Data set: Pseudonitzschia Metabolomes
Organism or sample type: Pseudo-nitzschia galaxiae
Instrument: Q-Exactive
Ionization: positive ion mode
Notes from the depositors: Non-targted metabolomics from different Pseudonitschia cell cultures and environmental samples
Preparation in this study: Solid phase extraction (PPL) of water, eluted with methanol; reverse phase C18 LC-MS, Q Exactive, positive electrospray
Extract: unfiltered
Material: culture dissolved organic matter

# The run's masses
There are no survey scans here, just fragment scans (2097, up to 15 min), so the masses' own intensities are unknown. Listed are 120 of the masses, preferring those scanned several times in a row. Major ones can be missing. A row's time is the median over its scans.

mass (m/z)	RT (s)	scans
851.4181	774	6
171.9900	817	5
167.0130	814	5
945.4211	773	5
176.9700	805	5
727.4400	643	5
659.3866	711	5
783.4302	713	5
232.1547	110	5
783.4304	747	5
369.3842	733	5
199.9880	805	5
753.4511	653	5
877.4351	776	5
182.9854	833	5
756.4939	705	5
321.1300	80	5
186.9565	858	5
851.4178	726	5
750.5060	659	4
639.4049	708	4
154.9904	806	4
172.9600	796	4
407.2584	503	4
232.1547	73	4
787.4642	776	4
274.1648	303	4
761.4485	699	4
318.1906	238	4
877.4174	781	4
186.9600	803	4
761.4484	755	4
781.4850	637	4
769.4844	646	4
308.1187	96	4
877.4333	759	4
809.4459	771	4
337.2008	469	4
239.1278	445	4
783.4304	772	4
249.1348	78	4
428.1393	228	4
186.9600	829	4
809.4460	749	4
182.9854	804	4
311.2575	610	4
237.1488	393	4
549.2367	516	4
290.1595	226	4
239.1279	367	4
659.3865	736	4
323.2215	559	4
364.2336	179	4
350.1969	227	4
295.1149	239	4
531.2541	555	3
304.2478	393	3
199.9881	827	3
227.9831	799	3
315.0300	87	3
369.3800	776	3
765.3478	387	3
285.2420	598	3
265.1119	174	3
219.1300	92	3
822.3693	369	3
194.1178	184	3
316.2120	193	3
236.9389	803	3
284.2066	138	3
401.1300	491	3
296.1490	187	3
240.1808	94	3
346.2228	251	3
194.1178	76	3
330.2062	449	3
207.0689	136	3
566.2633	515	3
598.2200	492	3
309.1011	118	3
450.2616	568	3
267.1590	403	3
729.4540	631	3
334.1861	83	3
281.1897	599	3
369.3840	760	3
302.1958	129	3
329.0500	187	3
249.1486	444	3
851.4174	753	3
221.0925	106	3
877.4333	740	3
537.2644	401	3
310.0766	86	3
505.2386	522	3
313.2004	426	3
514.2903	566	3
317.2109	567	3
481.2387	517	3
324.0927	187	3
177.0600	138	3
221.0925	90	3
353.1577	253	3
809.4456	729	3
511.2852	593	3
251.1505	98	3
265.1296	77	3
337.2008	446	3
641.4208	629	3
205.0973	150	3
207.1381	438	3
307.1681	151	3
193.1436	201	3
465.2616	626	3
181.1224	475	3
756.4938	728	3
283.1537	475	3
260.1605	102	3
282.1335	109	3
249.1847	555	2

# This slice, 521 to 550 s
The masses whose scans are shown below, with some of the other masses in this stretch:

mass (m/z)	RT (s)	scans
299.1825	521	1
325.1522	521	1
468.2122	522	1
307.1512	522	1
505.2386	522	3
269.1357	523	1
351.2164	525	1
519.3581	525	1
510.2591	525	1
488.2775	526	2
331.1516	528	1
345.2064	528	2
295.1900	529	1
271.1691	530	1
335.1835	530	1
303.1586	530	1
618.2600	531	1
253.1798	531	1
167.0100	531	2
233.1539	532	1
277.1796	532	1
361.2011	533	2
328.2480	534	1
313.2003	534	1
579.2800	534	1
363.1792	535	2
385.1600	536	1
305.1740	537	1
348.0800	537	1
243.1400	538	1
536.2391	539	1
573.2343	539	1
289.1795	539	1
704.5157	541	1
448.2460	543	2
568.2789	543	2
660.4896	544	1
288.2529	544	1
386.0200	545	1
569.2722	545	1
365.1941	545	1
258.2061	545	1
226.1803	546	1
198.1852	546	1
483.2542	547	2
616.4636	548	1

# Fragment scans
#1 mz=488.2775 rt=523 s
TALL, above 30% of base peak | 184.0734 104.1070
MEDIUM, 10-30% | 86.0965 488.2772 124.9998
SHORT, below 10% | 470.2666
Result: Level 3: LPC 16:4 | C24H42NO7P | [M+H]+. The chain is known only by its carbons and double bonds.
Peak assignments: 86.0965: C5H12N+; 104.1070: C5H14NO+; 124.9998: C2H6O4P+; 184.0734: C5H15NO4P+; 470.2666: C24H41NO6P+ (loss of H2O); 488.2772: C24H43NO7P+ (precursor)

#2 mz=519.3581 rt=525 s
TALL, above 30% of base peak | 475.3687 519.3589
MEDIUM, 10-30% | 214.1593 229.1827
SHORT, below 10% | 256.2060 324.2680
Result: Likely formula C33H46N2O3 ([M+H]+, ion C33H47N2O3+).
Peak assignments: 214.1593: C15H20N+; 229.1827: C16H23N+•; 256.2060: C18H26N+; 475.3687: C32H47N2O+ (loss of CO2); 519.3589: C33H47N2O3+ (precursor)

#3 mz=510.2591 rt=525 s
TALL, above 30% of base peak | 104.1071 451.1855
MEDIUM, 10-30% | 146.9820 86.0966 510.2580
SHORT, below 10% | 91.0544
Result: Comes out with scan 1, and the two masses fit one molecule, C24H42NO7P, as [M+H]+ there and [M+Na]+ here. Likely the lipid LPC 16:4 (C24H42NO7P, [M+Na]+).
Peak assignments: 86.0966: C5H12N+; 104.1071: C5H14NO+; 146.9820: C2H5NaO4P+; 451.1855: C21H33NaO7P+ (loss of C3H9N); 510.2580: C24H42NNaO7P+ (precursor)

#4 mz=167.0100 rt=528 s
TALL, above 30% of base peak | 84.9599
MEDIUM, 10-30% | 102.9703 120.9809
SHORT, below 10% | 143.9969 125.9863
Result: Reads as calcium adduct ion (CaC3H8N2O2Na+).

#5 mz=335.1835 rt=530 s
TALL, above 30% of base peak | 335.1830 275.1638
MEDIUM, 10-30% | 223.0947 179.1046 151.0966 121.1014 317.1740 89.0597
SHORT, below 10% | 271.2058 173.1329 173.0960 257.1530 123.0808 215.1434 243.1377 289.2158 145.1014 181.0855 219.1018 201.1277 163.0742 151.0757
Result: Likely formula C17H28O5 ([M+Na]+, ion C17H28NaO5+).
Peak assignments: 121.1014: C9H13+; 123.0808: C8H11O+; 145.1014: C11H13+; 151.0757: C9H11O2+ (loss of C8H17NaO3); 151.0966: C6H15O4+ (loss of C11H13NaO); 173.0960: C12H13O+; 173.1329: C13H17+; 179.1046: C9H16NaO2+ (loss of C8H12O3); 181.0855: C10H13O3+ (loss of C7H15NaO2); 201.1277: C14H17O+; 215.1434: C15H19O+; 223.0947: C10H16NaO4+ (loss of C7H12O); 243.1377: C16H19O2+; 257.1530: C17H21O2+; 275.1638: C17H23O3+; 335.1830: C17H28NaO5+ (precursor)

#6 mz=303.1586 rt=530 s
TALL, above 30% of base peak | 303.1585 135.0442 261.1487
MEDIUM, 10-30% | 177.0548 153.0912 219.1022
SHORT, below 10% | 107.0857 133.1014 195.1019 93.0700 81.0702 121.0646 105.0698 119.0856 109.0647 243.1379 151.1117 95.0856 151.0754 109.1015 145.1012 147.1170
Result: Best ion formula, uncertain: C18H23O4+.
Peak assignments: 81.0702: C6H9+; 93.0700: C7H9+; 95.0856: C7H11+; 105.0698: C8H9+ (loss of C10H14O4); 107.0857: C8H11+ (loss of C10H12O4); 109.0647: C7H9O+ (loss of C11H14O3); 109.1015: C8H13+ (loss of C10H10O4); 119.0856: C9H11+ (loss of C9H12O4); 121.0646: C8H9O+ (loss of C10H14O3); 133.1014: C10H13+ (loss of C8H10O4); 135.0442: C8H7O2+ (loss of C10H16O2); 145.1012: C11H13+ (loss of C7H10O4); 147.1170: C11H15+ (loss of C7H8O4); 151.0754: C9H11O2+ (loss of C9H12O2); 151.1117: C10H15O+ (loss of C8H8O3); 153.0912: C9H13O2+ (loss of C9H10O2); 177.0548: C10H9O3+ (loss of C8H14O); 195.1019: C11H15O3+ (loss of C7H8O); 219.1022: C13H15O3+ (loss of C5H8O); 243.1379: C16H19O2+ (loss of C2H4O2); 261.1487: C16H21O3+ (loss of C2H2O); 303.1585: C18H23O4+ (precursor)

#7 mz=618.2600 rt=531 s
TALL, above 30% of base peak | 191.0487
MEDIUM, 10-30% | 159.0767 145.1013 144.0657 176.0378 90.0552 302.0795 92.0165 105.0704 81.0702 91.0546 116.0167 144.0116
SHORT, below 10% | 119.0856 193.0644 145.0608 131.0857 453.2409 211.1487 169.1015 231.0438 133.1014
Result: Low-mass fragments fit 169.1015 C13H13+, 159.0767 C6H11N2O3+, 145.1013 C11H13+, 145.0608 C5H9N2O3+, 144.0657 C6H10NO3+, 133.1014 C10H13+, 131.0857 C10H11+, 119.0856 C9H11+, 105.0704 C8H9+, 91.0546 C7H7+, 90.0552 C3H8NO2+, 81.0702 C6H9+.

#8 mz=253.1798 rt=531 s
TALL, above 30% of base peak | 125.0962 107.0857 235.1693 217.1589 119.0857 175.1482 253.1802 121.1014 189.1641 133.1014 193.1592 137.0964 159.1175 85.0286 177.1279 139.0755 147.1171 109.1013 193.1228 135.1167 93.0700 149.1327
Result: Composition C15H25O3+; not identified further.
Peak assignments: 85.0286: C4H5O2+ (loss of C11H20O); 93.0700: C7H9+ (loss of C8H16O3); 107.0857: C8H11+ (loss of C7H14O3); 109.1013: C8H13+ (loss of C7H12O3); 119.0857: C9H11+ (loss of C6H14O3); 121.1014: C9H13+ (loss of C6H12O3); 125.0962: C8H13O+ (loss of C7H12O2); 133.1014: C10H13+ (loss of C5H12O3); 135.1167: C10H15+ (loss of C5H10O3); 137.0964: C9H13O+ (loss of C6H12O2); 139.0755: C8H11O2+ (loss of C7H14O); 147.1171: C11H15+ (loss of C4H10O3); 149.1327: C11H17+ (loss of C4H8O3); 159.1175: C12H15+; 175.1482: C13H19+ (loss of C2H6O3); 177.1279: C12H17O+ (loss of C3H8O2); 189.1641: C14H21+ (loss of CH2O2 + H2O); 193.1228: C12H17O2+ (loss of C3H8O); 193.1592: C13H21O+ (loss of C2H4O2); 217.1589: C15H21O+ (loss of 2 H2O); 235.1693: C15H23O2+ (loss of H2O); 253.1802: C15H25O3+ (precursor)

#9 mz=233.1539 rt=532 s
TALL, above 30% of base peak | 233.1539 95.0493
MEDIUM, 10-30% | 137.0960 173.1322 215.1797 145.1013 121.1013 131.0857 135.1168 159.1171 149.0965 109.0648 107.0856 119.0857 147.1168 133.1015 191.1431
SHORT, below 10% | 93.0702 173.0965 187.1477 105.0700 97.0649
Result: Composition C15H21O2+; not identified further.
Peak assignments: 93.0702: C7H9+ (loss of C8H12O2); 95.0493: C6H7O+ (loss of C9H14O); 97.0649: C6H9O+ (loss of C9H12O); 105.0700: C8H9+ (loss of C7H12O2); 107.0856: C8H11+ (loss of C7H10O2); 109.0648: C7H9O+ (loss of C8H12O); 119.0857: C9H11+ (loss of C6H10O2); 121.1013: C9H13+ (loss of C6H8O2); 131.0857: C10H11+ (loss of C5H10O2); 133.1015: C10H13+ (loss of C5H8O2); 135.1168: C10H15+ (loss of C5H6O2); 137.0960: C9H13O+ (loss of C6H8O); 145.1013: C11H13+ (loss of C4H8O2); 147.1168: C11H15+ (loss of C4H6O2); 149.0965: C10H13O+ (loss of C5H8O); 159.1171: C12H15+ (loss of C3H6O2); 173.0965: C12H13O+ (loss of C3H8O); 173.1322: C13H17+ (loss of C2H4O2); 187.1477: C14H19+ (loss of CH2O2); 191.1431: C13H19O+ (loss of C2H2O); 233.1539: C15H21O2+ (precursor)

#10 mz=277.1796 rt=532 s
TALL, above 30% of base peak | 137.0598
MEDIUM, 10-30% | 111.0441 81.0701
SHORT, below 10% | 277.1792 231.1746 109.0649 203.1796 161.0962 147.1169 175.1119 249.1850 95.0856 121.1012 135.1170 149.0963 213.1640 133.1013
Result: Composition C17H25O3+; not identified further.
Peak assignments: 81.0701: C6H9+ (loss of C11H16O3); 109.0649: C7H9O+ (loss of C10H16O2); 111.0441: C6H7O2+ (loss of C11H18O); 137.0598: C8H9O2+ (loss of C9H16O); 147.1169: C11H15+ (loss of C6H10O3); 161.0962: C11H13O+ (loss of C6H12O2); 175.1119: C12H15O+ (loss of C5H10O2); 203.1796: C15H23+ (loss of C2H2O3); 231.1746: C16H23O+ (loss of CH2O2); 249.1850: C16H25O2+ (loss of CO); 277.1792: C17H25O3+ (precursor)

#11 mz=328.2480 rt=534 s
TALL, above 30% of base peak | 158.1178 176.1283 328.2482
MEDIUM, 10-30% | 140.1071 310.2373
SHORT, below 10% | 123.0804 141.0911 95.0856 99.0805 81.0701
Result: Likely CC(C)CC1NC(=O)CCCCCCCC(C)OC(=O)CC1O or a close isomer (C18H33NO4, [M+H]+).
Peak assignments: 81.0701: C6H9+; 95.0856: C7H11+; 99.0805: C6H11O+; 123.0804: C8H11O+; 140.1071: C8H14NO+ (loss of C10H20O3); 141.0911: C8H13O2+ (loss of C10H21NO2); 158.1178: C8H16NO2+ (loss of C10H18O2); 176.1283: C8H18NO3+ (loss of C10H16O); 310.2373: C18H32NO3+ (loss of H2O); 328.2482: C18H34NO4+ (precursor)
Chance of each structure for C18H33NO4 [M+H]+: CC(C)CC1NC(=O)CCCCCCCC(C)OC(=O)CC1O: 0.32; something else: 0.68

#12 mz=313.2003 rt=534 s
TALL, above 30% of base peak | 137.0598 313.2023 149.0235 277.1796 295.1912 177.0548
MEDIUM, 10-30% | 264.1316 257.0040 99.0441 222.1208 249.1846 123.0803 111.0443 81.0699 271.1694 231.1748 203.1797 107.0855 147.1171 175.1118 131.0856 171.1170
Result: Likely formula C17H28O5 ([M+H]+, ion C17H29O5+).
Peak assignments: 81.0699: C6H9+; 99.0441: C5H7O2+; 107.0855: C8H11+; 111.0443: C6H7O2+; 123.0803: C8H11O+ (loss of C9H18O4); 131.0856: C10H11+; 137.0598: C8H9O2+ (loss of C9H20O3); 147.1171: C11H15+ (loss of C6H14O5); 149.0235: C8H5O3+; 171.1170: C13H15+; 203.1797: C15H23+ (loss of C2H6O5); 231.1748: C16H23O+; 249.1846: C16H25O2+ (loss of CH2O2 + H2O); 277.1796: C17H25O3+ (loss of 2 H2O); 295.1912: C17H27O4+ (loss of H2O); 313.2023: C17H29O5+ (precursor)
Chance of each structure for C17H28O5 [M+H]+: 11-(2-hydroxy-3,4-dimethyl-5-oxofuran-2-yl)undecanoic acid, CC1=C(C)C(O)(CCCCCCCCCCC(=O)O)OC1=O: 0.10; something else: 0.90

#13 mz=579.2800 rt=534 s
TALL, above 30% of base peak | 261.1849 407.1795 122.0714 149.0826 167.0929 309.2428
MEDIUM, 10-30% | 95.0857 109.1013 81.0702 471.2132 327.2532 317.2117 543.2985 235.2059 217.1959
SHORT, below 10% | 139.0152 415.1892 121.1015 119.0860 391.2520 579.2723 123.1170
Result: Low-mass fragments fit 167.0929 C7H11N4O+, 149.0826 C7H9N4+, 123.1170 C9H15+, 122.0714 C6H8N3+, 121.1015 C9H13+, 119.0860 C9H11+, 109.1013 C8H13+, 95.0857 C7H11+, 81.0702 C6H9+.

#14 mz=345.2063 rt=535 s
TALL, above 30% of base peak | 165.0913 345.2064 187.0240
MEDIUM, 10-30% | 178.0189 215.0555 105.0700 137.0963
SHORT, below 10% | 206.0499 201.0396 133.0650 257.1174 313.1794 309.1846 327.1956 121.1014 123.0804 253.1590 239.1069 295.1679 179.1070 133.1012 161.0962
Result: Composition C21H29O4+; not identified further.
Peak assignments: 105.0700: C8H9+; 121.1014: C9H13+; 123.0804: C8H11O+; 133.0650: C9H9O+; 133.1012: C10H13+; 137.0963: C9H13O+; 161.0962: C11H13O+ (loss of C10H16O3); 165.0913: C10H13O2+ (loss of C11H16O2); 179.1070: C11H15O2+ (loss of C10H14O2); 253.1590: C18H21O+ (loss of C3H8O3); 257.1174: C16H17O3+ (loss of C5H12O); 309.1846: C21H25O2+ (loss of 2 H2O); 313.1794: C20H25O3+ (loss of CH4O); 327.1956: C21H27O3+ (loss of H2O); 345.2064: C21H29O4+ (precursor)

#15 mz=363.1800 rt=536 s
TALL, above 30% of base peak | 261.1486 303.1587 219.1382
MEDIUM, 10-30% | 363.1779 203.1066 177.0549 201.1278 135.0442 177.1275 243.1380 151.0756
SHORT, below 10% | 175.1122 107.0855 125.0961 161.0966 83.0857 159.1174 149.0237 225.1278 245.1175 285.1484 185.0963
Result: Likely formula C20H26O6 ([M+H]+, ion C20H27O6+).
Peak assignments: 83.0857: C6H11+; 107.0855: C8H11+; 125.0961: C8H13O+; 135.0442: C8H7O2+; 149.0237: C8H5O3+; 151.0756: C9H11O2+; 159.1174: C12H15+; 161.0966: C11H13O+; 175.1122: C12H15O+ (loss of C8H12O5); 177.0549: C10H9O3+ (loss of C10H18O3); 177.1275: C12H17O+ (loss of C8H10O5); 185.0963: C13H13O+ (loss of C7H14O5); 201.1278: C14H17O+ (loss of C6H10O5); 203.1066: C13H15O2+ (loss of C7H12O4); 219.1382: C14H19O2+ (loss of C6H8O4); 225.1278: C16H17O+ (loss of C4H10O5); 243.1380: C16H19O2+ (loss of C4H8O4); 245.1175: C15H17O3+ (loss of C5H10O3); 261.1486: C16H21O3+ (loss of C4H6O3); 285.1484: C18H21O3+ (loss of C2H6O3); 303.1587: C18H23O4+ (loss of C2H4O2); 363.1779: C20H27O6+ (precursor)

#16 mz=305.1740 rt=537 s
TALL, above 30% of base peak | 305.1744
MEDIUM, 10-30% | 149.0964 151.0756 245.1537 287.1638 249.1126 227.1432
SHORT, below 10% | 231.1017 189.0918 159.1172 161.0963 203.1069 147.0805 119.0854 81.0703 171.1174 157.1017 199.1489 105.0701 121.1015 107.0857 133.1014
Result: Composition C18H25O4+; not identified further.
Peak assignments: 81.0703: C6H9+; 105.0701: C8H9+; 107.0857: C8H11+ (loss of C10H14O4); 119.0854: C9H11+ (loss of C9H14O4); 121.1015: C9H13+ (loss of C9H12O4); 133.1014: C10H13+ (loss of C8H12O4); 147.0805: C10H11O+ (loss of C8H14O3); 149.0964: C10H13O+ (loss of C8H12O3); 151.0756: C9H11O2+ (loss of C9H14O2); 157.1017: C12H13+ (loss of C6H12O4); 159.1172: C12H15+ (loss of C6H10O4); 161.0963: C11H13O+ (loss of C7H12O3); 171.1174: C13H15+ (loss of C5H10O4); 189.0918: C12H13O2+ (loss of C6H12O2); 199.1489: C15H19+ (loss of C3H6O4); 203.1069: C13H15O2+ (loss of C5H10O2); 227.1432: C16H19O+ (loss of C2H6O3); 231.1017: C14H15O3+ (loss of C4H10O); 245.1537: C16H21O2+ (loss of C2H4O2); 249.1126: C14H17O4+ (loss of C4H8); 287.1638: C18H23O3+ (loss of H2O); 305.1744: C18H25O4+ (precursor)

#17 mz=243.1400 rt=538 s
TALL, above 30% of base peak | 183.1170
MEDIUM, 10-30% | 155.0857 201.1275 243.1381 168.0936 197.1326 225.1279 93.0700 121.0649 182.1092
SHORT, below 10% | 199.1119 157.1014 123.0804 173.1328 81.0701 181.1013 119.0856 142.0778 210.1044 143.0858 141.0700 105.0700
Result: Composition C16H19O2+; not identified further.
Peak assignments: 81.0701: C6H9+ (loss of C10H10O2); 93.0700: C7H9+ (loss of C9H10O2); 105.0700: C8H9+ (loss of C8H10O2); 119.0856: C9H11+ (loss of C7H8O2); 121.0649: C8H9O+ (loss of C8H10O); 123.0804: C8H11O+ (loss of C8H8O); 141.0700: C11H9+ (loss of C5H10O2); 143.0858: C11H11+ (loss of C5H8O2); 155.0857: C12H11+ (loss of C4H8O2); 157.1014: C12H13+ (loss of C4H6O2); 168.0936: C13H12+•; 173.1328: C13H17+ (loss of C3H2O2); 181.1013: C14H13+ (loss of C2H6O2); 182.1092: C14H14+•; 183.1170: C14H15+ (loss of C2H4O2); 197.1326: C15H17+ (loss of CH2O2); 199.1119: C14H15O+ (loss of C2H4O); 201.1275: C14H17O+ (loss of C2H2O); 225.1279: C16H17O+ (loss of H2O); 243.1381: C16H19O2+ (precursor)

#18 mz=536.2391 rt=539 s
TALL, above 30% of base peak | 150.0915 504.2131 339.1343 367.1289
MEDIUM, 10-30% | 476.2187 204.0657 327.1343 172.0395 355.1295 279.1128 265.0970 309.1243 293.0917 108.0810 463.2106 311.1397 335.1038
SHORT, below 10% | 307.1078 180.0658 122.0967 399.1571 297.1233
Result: Likely formula C29H33N3O7 ([M+H]+, ion C29H34N3O7+). Likely class: Tetrapyrroles and derivatives.
Peak assignments: 108.0810: C7H10N+; 122.0967: C8H12N+; 150.0915: C9H12NO+; 172.0395: C10H6NO2+; 180.0658: C9H10NO3+; 204.0657: C11H10NO3+; 265.0970: C16H13N2O2+; 279.1128: C17H15N2O2+; 293.0917: C17H13N2O3+; 297.1233: C17H17N2O3+; 307.1078: C18H15N2O3+; 309.1243: C18H17N2O3+; 311.1397: C18H19N2O3+; 327.1343: C18H19N2O4+; 335.1038: C19H15N2O4+; 339.1343: C19H19N2O4+ (loss of C10H15NO3); 355.1295: C19H19N2O5+ (loss of C10H15NO2); 367.1289: C20H19N2O5+ (loss of C9H15NO2); 476.2187: C27H30N3O5+ (loss of C2H4O2); 504.2131: C28H30N3O6+ (loss of CH4O)

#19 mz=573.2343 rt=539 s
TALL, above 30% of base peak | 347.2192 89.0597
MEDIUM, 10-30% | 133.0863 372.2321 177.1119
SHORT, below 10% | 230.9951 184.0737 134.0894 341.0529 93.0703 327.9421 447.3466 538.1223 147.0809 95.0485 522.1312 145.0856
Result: Tentatively the lipid SQMG 16:3 (C25H42O11S, [M+Na]+). Another ion of the same compound would help confirm this.
Peak assignments: 89.0597: C4H9O2+; 93.0703: C7H9+; 133.0863: C6H13O3+; 177.1119: C8H17O4+; 230.9951: C8H7O6S+; 341.0529: C11H17O10S+; 347.2192: C19H32NaO4+

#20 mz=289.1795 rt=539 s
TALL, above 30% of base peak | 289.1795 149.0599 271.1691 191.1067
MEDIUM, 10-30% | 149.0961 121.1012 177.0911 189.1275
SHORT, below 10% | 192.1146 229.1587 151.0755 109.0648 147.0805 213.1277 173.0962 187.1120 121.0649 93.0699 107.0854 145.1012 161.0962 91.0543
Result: Composition C18H25O3+; not identified further.
Peak assignments: 93.0699: C7H9+ (loss of C11H16O3); 109.0648: C7H9O+ (loss of C11H16O2); 121.0649: C8H9O+ (loss of C10H16O2); 121.1012: C9H13+ (loss of C9H12O3); 147.0805: C10H11O+ (loss of C8H14O2); 149.0599: C9H9O2+ (loss of C9H16O); 149.0961: C10H13O+ (loss of C8H12O2); 151.0755: C9H11O2+ (loss of C9H14O); 173.0962: C12H13O+ (loss of C6H12O2); 177.0911: C11H13O2+ (loss of C7H12O); 187.1120: C13H15O+ (loss of C5H10O2); 189.1275: C13H17O+ (loss of C5H8O2); 191.1067: C12H15O2+ (loss of C6H10O); 213.1277: C15H17O+ (loss of C3H8O2); 229.1587: C16H21O+ (loss of C2H4O2); 271.1691: C18H23O2+ (loss of H2O); 289.1795: C18H25O3+ (precursor)

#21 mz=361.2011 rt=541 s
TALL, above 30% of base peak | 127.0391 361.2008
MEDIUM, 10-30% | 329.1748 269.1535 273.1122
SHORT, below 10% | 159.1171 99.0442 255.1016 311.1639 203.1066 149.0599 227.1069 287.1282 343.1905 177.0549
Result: Composition C21H29O5+; not identified further.
Peak assignments: 99.0442: C5H7O2+; 127.0391: C6H7O3+; 149.0599: C9H9O2+; 159.1171: C12H15+; 203.1066: C13H15O2+ (loss of C8H14O3); 269.1535: C18H21O2+ (loss of C3H8O3); 273.1122: C16H17O4+ (loss of C5H12O); 311.1639: C20H23O3+; 329.1748: C20H25O4+ (loss of CH4O); 361.2008: C21H29O5+ (precursor)

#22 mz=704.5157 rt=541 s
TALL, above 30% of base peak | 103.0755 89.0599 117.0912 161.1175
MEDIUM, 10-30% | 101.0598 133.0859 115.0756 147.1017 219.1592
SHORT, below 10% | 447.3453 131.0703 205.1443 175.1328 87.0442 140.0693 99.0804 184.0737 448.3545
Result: Likely formula C34H70O13 ([M+NH4]+, ion C34H74NO13+). Likely class: Organooxygen compounds.
Peak assignments: 87.0442: C4H7O2+; 89.0599: C4H9O2+; 101.0598: C5H9O2+; 103.0755: C5H11O2+; 115.0756: C6H11O2+; 117.0912: C6H13O2+; 131.0703: C6H11O3+; 133.0859: C6H13O3+; 147.1017: C7H15O3+; 161.1175: C8H17O3+; 175.1328: C9H19O3+; 205.1443: C10H21O4+; 219.1592: C11H23O4+

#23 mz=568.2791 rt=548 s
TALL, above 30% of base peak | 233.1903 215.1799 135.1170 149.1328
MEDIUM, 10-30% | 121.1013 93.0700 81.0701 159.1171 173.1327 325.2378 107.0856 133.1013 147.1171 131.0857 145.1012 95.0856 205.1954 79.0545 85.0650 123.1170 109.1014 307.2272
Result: Comes out with scan 19, and together they fit one molecule, C25H42O11S, as [M+Na]+ there and [M+NH4]+ here. Tentatively the lipid SQMG 16:3 (C25H42O11S, [M+NH4]+).
Peak assignments: 79.0545: C6H7+; 81.0701: C6H9+; 85.0650: C5H9O+; 93.0700: C7H9+; 95.0856: C7H11+; 107.0856: C8H11+; 109.1014: C8H13+; 121.1013: C9H13+; 123.1170: C9H15+; 131.0857: C10H11+; 133.1013: C10H13+; 135.1170: C10H15+; 145.1012: C11H13+; 147.1171: C11H15+; 149.1328: C11H17+; 159.1171: C12H15+; 173.1327: C13H17+; 205.1954: C15H25+; 215.1799: C16H23+; 233.1903: C16H25O+; 307.2272: C19H31O3+; 325.2378: C19H33O4+

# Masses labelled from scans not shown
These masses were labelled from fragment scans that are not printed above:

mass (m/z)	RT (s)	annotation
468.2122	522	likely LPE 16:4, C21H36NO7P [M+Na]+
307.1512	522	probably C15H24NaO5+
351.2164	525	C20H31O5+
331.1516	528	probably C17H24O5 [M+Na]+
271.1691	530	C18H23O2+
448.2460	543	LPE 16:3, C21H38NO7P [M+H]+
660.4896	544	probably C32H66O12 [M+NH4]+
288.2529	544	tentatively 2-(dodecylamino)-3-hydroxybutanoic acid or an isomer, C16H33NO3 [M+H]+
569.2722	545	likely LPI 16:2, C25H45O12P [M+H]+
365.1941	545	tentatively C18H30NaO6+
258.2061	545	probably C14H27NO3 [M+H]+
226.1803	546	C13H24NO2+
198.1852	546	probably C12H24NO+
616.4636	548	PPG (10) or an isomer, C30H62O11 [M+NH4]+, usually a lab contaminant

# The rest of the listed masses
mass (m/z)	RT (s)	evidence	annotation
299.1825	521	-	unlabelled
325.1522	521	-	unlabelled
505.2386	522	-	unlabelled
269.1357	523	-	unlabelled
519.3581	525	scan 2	probably C33H46N2O3 [M+H]+
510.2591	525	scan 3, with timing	probably [M+Na]+ of the molecule that gives 488.2775 (LPC 16:4)
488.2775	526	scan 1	LPC 16:4, C24H42NO7P [M+H]+
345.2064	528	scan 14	C21H29O4+
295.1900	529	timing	probably [M+H-H2O]+ of the molecule that gives 313.2003 (C17H28O5)
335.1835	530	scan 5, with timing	probably [M+Na]+ of the molecule that gives 313.2003 (C17H28O5)
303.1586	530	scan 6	tentatively C18H23O4+
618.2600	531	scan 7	unlabelled
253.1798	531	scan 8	C15H25O3+
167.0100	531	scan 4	probably a calcium adduct ion
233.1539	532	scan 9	C15H21O2+
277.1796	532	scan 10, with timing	probably [M+H-2H2O]+ of the molecule that gives 313.2003 (C17H28O5)
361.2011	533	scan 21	C21H29O5+
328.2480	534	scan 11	likely CC(C)CC1NC(=O)CCCCCCCC(C)OC(=O)CC1O or an isomer, C18H33NO4 [M+H]+
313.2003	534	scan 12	probably C17H28O5 [M+H]+
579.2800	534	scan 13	unlabelled
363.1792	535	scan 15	probably C20H26O6 [M+H]+
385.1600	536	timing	probably [M+Na]+ of the molecule that gives 363.1792 (C20H26O6)
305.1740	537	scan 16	C18H25O4+
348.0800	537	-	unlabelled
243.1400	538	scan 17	C16H19O2+
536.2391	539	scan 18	probably C29H33N3O7 [M+H]+
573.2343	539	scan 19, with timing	probably [M+Na]+ of the molecule that gives 568.2789 (tentatively SQMG 16:3)
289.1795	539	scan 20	C18H25O3+
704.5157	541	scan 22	probably C34H70O13 [M+NH4]+
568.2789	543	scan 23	tentatively SQMG 16:3, C25H42O11S [M+NH4]+
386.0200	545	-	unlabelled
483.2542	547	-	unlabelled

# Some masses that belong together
- At 526 s, 2 masses probably come from one molecule, LPC 16:4 (C24H42NO7P): 488.2775 [M+H]+ and 510.2591 [M+Na]+.
- At 534 s, 4 masses probably come from one molecule, C17H28O5: 313.2003 [M+H]+, 335.1835 [M+Na]+, 295.1900 [M+H-H2O]+ and 277.1796 [M+H-2H2O]+.
- At 535 s, 2 masses probably come from one molecule, C20H26O6: 363.1792 [M+H]+ and 385.1600 [M+Na]+.
- At 543 s, 2 masses probably come from one molecule, tentatively SQMG 16:3 (C25H42O11S): 568.2789 [M+NH4]+ and 573.2343 [M+Na]+.